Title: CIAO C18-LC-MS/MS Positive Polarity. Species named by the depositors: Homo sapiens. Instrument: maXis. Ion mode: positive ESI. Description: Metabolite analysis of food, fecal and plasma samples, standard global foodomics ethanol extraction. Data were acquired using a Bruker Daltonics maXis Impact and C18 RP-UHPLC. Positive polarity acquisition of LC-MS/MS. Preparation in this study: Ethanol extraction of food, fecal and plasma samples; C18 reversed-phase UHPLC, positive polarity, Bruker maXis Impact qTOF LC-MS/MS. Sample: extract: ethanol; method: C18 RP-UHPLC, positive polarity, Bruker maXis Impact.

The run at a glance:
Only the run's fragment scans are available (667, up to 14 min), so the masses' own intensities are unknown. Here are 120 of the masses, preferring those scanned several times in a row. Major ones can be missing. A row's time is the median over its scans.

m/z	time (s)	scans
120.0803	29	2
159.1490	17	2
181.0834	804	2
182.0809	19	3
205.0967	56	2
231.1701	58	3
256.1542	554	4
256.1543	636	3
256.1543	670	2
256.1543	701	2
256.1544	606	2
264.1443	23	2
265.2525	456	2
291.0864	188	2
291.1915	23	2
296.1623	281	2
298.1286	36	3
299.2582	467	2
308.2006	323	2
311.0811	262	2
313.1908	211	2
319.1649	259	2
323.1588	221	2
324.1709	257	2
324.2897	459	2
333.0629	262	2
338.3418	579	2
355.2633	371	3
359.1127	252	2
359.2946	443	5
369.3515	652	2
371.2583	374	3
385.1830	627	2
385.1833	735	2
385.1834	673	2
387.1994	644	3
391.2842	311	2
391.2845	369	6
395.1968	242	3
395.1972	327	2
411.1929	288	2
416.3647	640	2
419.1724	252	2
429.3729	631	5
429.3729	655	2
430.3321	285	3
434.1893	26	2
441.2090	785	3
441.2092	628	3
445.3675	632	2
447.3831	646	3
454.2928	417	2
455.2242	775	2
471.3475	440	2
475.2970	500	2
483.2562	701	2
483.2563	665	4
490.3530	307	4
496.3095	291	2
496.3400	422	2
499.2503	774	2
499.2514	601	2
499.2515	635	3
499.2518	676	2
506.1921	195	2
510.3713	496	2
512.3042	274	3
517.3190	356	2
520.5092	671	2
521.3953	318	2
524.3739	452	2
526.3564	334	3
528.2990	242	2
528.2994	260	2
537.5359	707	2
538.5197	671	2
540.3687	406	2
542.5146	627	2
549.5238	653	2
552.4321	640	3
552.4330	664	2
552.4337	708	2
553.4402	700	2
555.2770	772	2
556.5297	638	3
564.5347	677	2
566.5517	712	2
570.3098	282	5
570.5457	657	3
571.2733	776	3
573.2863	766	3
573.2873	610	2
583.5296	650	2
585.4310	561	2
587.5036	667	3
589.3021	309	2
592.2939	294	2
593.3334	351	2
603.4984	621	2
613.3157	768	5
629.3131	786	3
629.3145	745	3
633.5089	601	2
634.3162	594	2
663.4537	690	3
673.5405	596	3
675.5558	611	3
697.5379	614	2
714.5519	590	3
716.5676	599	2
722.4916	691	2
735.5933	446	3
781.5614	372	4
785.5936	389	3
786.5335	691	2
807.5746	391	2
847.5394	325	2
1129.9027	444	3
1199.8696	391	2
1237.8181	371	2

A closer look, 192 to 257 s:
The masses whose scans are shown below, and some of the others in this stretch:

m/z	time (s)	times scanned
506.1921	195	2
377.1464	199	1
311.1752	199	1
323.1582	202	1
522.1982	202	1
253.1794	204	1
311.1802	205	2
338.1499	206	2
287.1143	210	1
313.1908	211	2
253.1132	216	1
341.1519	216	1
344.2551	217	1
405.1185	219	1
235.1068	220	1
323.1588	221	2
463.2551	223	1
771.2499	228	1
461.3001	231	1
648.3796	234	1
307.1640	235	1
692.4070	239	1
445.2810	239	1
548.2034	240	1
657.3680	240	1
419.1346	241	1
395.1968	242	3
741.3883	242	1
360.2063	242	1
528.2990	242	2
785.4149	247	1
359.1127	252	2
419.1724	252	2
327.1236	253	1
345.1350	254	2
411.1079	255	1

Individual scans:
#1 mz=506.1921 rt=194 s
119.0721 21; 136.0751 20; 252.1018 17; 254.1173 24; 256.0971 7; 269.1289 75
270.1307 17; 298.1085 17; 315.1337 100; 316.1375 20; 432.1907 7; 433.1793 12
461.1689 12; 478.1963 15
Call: Likely formula C27H27N3O7 ([M+H]+, ion C27H28N3O7+).
Ranked candidates for C27H27N3O7 [M+H]+:
  NC1Cc2ccc(O)c(c2)Oc2ccc(cc2)CC(C(=O)O)NC(=O)C(Cc2ccc(O)cc2)NC1=O (in silico) (0.14)
  NC1Cc2ccc(cc2)Oc2cc(ccc2O)CC(C(=O)O)N=C(O)C(Cc2ccc(O)cc2)N=C1O (in silico) (0.03)
  not listed (0.83)
Peak formulas, by exact mass:
  478.1963: C26H28N3O6+ (CO lost)
  461.1689: C26H25N2O6+ (CH3NO lost)
  432.1907: C25H26N3O4+ (C2H2O3 lost)
  315.1337: C17H19N2O4+
  298.1085: C20H14N2O+•
  256.0971: C15H14NO3+
  254.1173: C16H16NO2+
  252.1018: C16H14NO2+
  136.0751: C8H10NO+
  119.0721: C8H9N+•

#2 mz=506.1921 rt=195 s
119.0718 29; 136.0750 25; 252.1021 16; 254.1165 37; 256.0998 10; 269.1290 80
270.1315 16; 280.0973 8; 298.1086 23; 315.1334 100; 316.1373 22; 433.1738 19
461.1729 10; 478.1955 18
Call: Likely formula C27H27N3O7 ([M+H]+, ion C27H28N3O7+). Class: Carboxylic acids and derivatives.
Ranked candidates for C27H27N3O7 [M+H]+:
  NC1Cc2ccc(O)c(c2)Oc2ccc(cc2)CC(C(=O)O)NC(=O)C(Cc2ccc(O)cc2)NC1=O (in silico) (0.14)
  NC1Cc2ccc(cc2)Oc2cc(ccc2O)CC(C(=O)O)N=C(O)C(Cc2ccc(O)cc2)N=C1O (in silico) (0.03)
  not listed (0.83)
Peak formulas, by exact mass:
  478.1955: C26H28N3O6+ (CO lost)
  433.1738: C25H25N2O5+ (C2H3NO2 lost)
  315.1334: C17H19N2O4+
  298.1086: C20H14N2O+•
  254.1165: C16H16NO2+
  252.1021: C16H14NO2+
  136.0750: C8H10NO+
  119.0718: C8H9N+•

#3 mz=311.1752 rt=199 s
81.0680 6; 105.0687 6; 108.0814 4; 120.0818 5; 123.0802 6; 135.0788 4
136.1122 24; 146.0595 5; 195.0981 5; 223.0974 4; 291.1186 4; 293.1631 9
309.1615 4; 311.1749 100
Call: Likely formula C19H22N2O2 ([M+H]+, ion C19H23N2O2+).
Peak formulas, by exact mass:
  311.1749: C19H23N2O2+ precursor
  293.1631: C19H21N2O+ (H2O lost)
  146.0595: C9H8NO+
  136.1122: C9H14N+
  108.0814: C7H10N+
  105.0687: C8H9+

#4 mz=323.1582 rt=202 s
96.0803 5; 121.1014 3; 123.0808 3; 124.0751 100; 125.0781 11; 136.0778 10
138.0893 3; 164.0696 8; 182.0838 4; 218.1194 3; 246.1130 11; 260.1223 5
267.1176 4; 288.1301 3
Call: Fragments with one fitting formula: 124.0751 C7H10NO+, 96.0803 C6H10N+.

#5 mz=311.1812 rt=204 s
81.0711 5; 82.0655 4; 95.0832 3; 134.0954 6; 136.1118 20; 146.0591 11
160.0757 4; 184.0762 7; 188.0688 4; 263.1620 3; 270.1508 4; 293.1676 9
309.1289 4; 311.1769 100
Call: Fragments with one fitting formula: 82.0655 C5H8N+.

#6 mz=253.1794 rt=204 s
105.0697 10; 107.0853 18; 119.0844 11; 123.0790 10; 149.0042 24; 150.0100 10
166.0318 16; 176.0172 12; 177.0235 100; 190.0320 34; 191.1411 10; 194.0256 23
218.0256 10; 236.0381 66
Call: Fragments with one fitting formula: 107.0853 C8H11+, 105.0697 C8H9+.

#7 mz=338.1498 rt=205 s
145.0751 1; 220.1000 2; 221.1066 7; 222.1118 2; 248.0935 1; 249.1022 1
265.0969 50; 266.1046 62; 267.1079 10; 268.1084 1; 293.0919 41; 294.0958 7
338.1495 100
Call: Level 2: Zolpidem carboxylic acid | C19H19N3O3 | [M+H]+ | Cc1ccc2nc(-c3ccc(C(=O)O)cc3)c(CC(=O)N(C)C)n2c1.
Peak formulas, by exact mass:
  338.1495: C19H20N3O3+ precursor
  293.0919: C17H13N2O3+ (C2H7N lost)
  266.1046: C16H14N2O2+•
  265.0969: C16H13N2O2+ (C3H7NO lost)
  249.1022: C16H13N2O+ (C3H7NO2 lost)
  221.1066: C15H13N2+
  145.0751: C9H9N2+

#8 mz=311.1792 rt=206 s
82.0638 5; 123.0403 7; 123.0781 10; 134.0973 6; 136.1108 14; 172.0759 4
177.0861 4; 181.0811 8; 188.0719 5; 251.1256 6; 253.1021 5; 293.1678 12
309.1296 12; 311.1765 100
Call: Mass differences fit H2O to 293.1678.

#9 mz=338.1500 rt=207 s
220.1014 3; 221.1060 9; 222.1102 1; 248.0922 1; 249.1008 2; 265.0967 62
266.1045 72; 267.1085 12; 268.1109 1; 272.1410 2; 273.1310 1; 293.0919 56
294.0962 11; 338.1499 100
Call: Putatively Zolpidem carboxylic acid (C19H19N3O3, [M+H]+): Cc1ccc2nc(-c3ccc(C(=O)O)cc3)c(CC(=O)N(C)C)n2c1.
Peak formulas, by exact mass:
  338.1499: C19H20N3O3+ precursor
  293.0919: C17H13N2O3+ (C2H7N lost)
  266.1045: C16H14N2O2+•
  265.0967: C16H13N2O2+ (C3H7NO lost)
  249.1008: C16H13N2O+ (C3H7NO2 lost)
  221.1060: C15H13N2+

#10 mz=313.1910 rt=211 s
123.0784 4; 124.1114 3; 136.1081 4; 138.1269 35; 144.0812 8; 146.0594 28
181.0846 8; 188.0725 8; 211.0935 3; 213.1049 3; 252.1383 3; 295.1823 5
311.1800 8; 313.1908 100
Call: The ion is C19H25N2O2+.
Peak formulas, by exact mass:
  313.1908: C19H25N2O2+ precursor
  252.1383: C17H18NO+ (C2H7NO lost)
  146.0594: C9H8NO+
  144.0812: C10H10N+
  138.1269: C9H16N+
  124.1114: C8H14N+

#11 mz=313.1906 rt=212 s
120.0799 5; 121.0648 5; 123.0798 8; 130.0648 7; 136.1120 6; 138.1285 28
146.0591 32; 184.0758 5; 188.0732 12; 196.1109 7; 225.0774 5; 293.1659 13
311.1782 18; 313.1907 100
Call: Best ion formula, uncertain: C19H25N2O2+.

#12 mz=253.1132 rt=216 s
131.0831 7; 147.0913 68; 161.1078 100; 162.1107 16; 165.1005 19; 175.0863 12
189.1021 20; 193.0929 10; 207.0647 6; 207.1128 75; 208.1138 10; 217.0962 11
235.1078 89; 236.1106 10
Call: Fragments with one fitting formula: 147.0913 C9H11N2+.

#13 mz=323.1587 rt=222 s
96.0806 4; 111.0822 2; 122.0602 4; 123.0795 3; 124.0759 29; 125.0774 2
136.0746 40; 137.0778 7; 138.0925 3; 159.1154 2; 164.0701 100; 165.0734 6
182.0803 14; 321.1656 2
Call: Best ion formula, uncertain: C16H23N2O5+.
Peak formulas, by exact mass:
  182.0803: C9H12NO3+
  164.0701: C9H10NO2+
  136.0746: C8H10NO+
  124.0759: C7H10NO+
  96.0806: C6H10N+

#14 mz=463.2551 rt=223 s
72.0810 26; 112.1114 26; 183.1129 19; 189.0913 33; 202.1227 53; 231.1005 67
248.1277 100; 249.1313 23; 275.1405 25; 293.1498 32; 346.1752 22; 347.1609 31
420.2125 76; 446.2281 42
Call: Likely formula C23H34N4O6 ([M+H]+, ion C23H35N4O6+).
Peak formulas, by exact mass:
  446.2281: C23H32N3O6+ (NH3 lost)
  420.2125: C21H30N3O6+ (C2H5N lost)
  347.1609: C21H21N3O2+•
  346.1752: C18H24N3O4+
  293.1498: C15H21N2O4+
  248.1277: C14H18NO3+
  231.1005: C14H15O3+
  202.1227: C13H16NO+
  189.0913: C12H13O2+
  183.1129: C9H15N2O2+
  112.1114: C7H14N+
  72.0810: C4H10N+

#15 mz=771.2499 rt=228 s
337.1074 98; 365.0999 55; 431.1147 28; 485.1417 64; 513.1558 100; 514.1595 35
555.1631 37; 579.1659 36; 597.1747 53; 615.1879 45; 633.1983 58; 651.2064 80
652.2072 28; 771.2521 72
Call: No annotation.

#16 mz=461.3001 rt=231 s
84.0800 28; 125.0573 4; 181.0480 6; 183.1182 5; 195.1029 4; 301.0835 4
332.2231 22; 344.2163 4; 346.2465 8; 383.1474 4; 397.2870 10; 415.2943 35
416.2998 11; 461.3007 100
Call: Best ion formula, uncertain: C26H41N2O5+. A better scan would help confirm this.
Peak formulas, by exact mass:
  461.3007: C26H41N2O5+ precursor
  415.2943: C25H39N2O3+ (CH2O2 lost)
  332.2231: C23H28N2+•
  195.1029: C14H13N+•
  84.0800: C5H10N+

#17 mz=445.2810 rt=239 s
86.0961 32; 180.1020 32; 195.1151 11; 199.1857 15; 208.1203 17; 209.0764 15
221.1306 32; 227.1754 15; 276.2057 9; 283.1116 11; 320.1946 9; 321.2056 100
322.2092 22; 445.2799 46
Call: Fragments with one fitting formula: 86.0961 C5H12N+. Possible markers: 86.0961 (leucine or isoleucine immonium).

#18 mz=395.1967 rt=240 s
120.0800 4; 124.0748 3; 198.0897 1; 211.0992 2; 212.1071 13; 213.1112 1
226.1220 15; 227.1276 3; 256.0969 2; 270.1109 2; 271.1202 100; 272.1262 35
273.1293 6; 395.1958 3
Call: Best ion formula, uncertain: C23H27N2O4+. A better scan would help confirm this.
Peak formulas, by exact mass:
  395.1958: C23H27N2O4+ precursor
  271.1202: C16H17NO3+•
  226.1220: C15H16NO+
  212.1071: C14H14NO+
  120.0800: C8H10N+

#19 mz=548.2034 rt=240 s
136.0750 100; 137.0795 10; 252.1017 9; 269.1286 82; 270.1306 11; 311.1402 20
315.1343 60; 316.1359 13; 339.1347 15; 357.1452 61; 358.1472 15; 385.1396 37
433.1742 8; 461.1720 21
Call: Likely formula C29H29N3O8 ([M+H]+, ion C29H30N3O8+).
Ranked candidates for C29H29N3O8 [M+H]+:
  CC(=O)NC1Cc2ccc(cc2)Oc2cc(ccc2O)CC(C(=O)O)N=C(O)C(Cc2ccc(O)cc2)N=C1O (0.18)
  CC(=O)NC1Cc2cccc(c2)Oc2cc(ccc2O)CC(C(=O)O)NC(=O)C(Cc2ccc(O)cc2)NC1=O (0.15)
  not listed (0.67)
Peak formulas, by exact mass:
  433.1742: C25H25N2O5+
  385.1396: C20H21N2O6+
  357.1452: C22H19N3O2+•
  339.1347: C22H17N3O+•
  315.1343: C17H19N2O4+
  311.1402: C21H17N3+•
  269.1286: C16H17N2O2+
  252.1017: C16H14NO2+
  136.0750: C8H10NO+

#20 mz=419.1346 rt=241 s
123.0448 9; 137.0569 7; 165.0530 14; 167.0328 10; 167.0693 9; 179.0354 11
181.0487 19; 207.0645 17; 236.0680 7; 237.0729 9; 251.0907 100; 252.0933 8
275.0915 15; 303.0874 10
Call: Likely formula C21H22O9 ([M+H]+, ion C21H23O9+).
Peak formulas, by exact mass:
  275.0915: C15H15O5+
  251.0907: C13H15O5+
  207.0645: C11H11O4+
  181.0487: C9H9O4+
  167.0693: C9H11O3+
  167.0328: C8H7O4+

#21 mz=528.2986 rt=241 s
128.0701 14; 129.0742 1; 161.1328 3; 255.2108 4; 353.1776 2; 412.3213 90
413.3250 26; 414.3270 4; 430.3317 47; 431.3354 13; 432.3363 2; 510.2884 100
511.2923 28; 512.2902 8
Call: Likely formula C27H45NO7S ([M+H]+, ion C27H46NO7S+). Class: Steroids and steroid derivatives.
Peak formulas, by exact mass:
  510.2884: C27H44NO6S+ (H2O lost)
  430.3317: C27H44NO3+ (H2O4S lost)
  128.0701: C6H10NO2+

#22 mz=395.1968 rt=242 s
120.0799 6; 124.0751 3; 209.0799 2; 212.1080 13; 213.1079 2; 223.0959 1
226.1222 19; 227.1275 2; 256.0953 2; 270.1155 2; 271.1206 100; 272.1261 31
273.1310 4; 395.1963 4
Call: Best ion formula, uncertain: C23H27N2O4+.
Peak formulas, by exact mass:
  395.1963: C23H27N2O4+ precursor
  271.1206: C16H17NO3+•
  226.1222: C15H16NO+
  120.0799: C8H10N+

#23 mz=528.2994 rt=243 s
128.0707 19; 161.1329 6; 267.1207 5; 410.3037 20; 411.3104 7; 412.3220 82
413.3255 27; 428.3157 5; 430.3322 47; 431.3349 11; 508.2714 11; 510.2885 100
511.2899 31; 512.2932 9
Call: Likely formula C27H45NO7S ([M+H]+, ion C27H46NO7S+). Class: Steroids and steroid derivatives.
Peak formulas, by exact mass:
  510.2885: C27H44NO6S+ (H2O lost)
  430.3322: C27H44NO3+ (H2O4S lost)
  428.3157: C27H42NO3+
  412.3220: C24H46NO2S+
  411.3104: C24H43O5+
  161.1329: C12H17+
  128.0707: C6H10NO2+

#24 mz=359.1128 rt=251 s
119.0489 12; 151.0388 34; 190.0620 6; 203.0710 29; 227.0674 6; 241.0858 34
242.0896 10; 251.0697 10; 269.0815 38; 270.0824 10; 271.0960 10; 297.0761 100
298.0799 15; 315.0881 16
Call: Likely formula C19H18O7 ([M+H]+, ion C19H19O7+).
Peak formulas, by exact mass:
  297.0761: C17H13O5+ (C2H6O2 lost)
  271.0960: C16H15O4+ (C3H4O3 lost)
  251.0697: C16H11O3+
  241.0858: C15H13O3+
  151.0388: C8H7O3+
  119.0489: C8H7O+

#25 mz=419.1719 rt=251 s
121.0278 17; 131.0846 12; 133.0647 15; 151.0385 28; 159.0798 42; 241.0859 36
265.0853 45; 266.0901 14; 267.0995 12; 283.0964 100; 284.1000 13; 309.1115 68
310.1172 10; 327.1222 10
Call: Fragments with one fitting formula: 131.0846 C10H11+. Candidate ion formulas, none certain: C23H23N4O4+ 0.20.

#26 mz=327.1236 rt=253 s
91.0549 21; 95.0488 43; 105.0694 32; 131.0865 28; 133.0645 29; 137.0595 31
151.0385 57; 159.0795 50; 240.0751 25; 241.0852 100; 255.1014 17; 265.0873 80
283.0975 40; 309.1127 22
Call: Mass differences fit H2O to 309.1127. Fragments with one fitting formula: 105.0694 C8H9+, 95.0488 C6H7O+.

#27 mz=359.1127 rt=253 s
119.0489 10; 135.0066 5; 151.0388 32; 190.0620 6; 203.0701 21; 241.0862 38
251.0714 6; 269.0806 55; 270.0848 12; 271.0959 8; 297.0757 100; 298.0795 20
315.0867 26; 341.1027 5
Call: Likely formula C19H18O7 ([M+H]+, ion C19H19O7+).
Peak formulas, by exact mass:
  315.0867: C17H15O6+ (C2H4O lost)
  297.0757: C17H13O5+ (C2H6O2 lost)
  271.0959: C16H15O4+ (C3H4O3 lost)
  269.0806: C16H13O4+ (C3H6O3 lost)
  241.0862: C15H13O3+
  203.0701: C12H11O3+
  151.0388: C8H7O3+
  119.0489: C8H7O+

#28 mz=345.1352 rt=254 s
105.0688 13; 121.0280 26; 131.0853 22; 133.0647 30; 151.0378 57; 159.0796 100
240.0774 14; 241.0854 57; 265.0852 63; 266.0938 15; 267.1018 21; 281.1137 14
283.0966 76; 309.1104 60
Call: Reads as calcium adduct ion (CaC10H28N3O5Cl+).

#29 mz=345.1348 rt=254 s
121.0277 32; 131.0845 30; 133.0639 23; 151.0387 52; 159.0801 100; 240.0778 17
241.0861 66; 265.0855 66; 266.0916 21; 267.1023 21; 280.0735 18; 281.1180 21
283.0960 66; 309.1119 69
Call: Reads as calcium adduct ion (CaC10H28N3O5Cl+).

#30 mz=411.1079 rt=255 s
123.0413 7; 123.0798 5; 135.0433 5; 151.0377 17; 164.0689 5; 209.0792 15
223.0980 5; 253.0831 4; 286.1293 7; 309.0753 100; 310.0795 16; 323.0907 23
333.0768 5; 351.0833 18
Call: No annotation.

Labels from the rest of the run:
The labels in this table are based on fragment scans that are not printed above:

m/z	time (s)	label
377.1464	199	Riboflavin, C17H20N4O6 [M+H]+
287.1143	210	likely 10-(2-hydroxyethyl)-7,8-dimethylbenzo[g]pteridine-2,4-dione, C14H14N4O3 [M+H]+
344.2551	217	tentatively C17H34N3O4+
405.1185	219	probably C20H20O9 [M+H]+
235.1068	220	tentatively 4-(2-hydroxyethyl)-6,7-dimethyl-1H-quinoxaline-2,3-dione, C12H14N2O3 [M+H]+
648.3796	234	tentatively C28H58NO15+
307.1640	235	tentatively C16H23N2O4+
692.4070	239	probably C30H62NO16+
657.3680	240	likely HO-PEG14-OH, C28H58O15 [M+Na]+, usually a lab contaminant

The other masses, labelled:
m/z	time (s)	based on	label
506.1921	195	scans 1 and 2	probably C27H27N3O7 [M+H]+
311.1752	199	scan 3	probably C19H22N2O2 [M+H]+
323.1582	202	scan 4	unknown
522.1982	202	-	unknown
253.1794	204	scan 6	unknown
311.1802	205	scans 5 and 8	unknown
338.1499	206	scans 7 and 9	putatively Zolpidem carboxylic acid, C19H19N3O3 [M+H]+
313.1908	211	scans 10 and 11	C19H25N2O2+
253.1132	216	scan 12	unknown
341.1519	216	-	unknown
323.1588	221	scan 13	tentatively C16H23N2O5+
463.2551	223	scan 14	probably C23H34N4O6 [M+H]+
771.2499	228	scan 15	unknown
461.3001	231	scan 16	tentatively C26H41N2O5+
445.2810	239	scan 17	unknown
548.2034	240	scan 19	probably C29H29N3O8 [M+H]+
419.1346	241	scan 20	probably C21H22O9 [M+H]+
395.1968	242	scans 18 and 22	tentatively C23H27N2O4+
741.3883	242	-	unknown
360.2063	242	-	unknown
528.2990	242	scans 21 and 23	probably C27H45NO7S [M+H]+
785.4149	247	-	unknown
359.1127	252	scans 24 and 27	probably C19H18O7 [M+H]+
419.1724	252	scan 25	unknown
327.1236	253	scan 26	unknown
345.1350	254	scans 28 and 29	probably a calcium adduct ion
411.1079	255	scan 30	unknown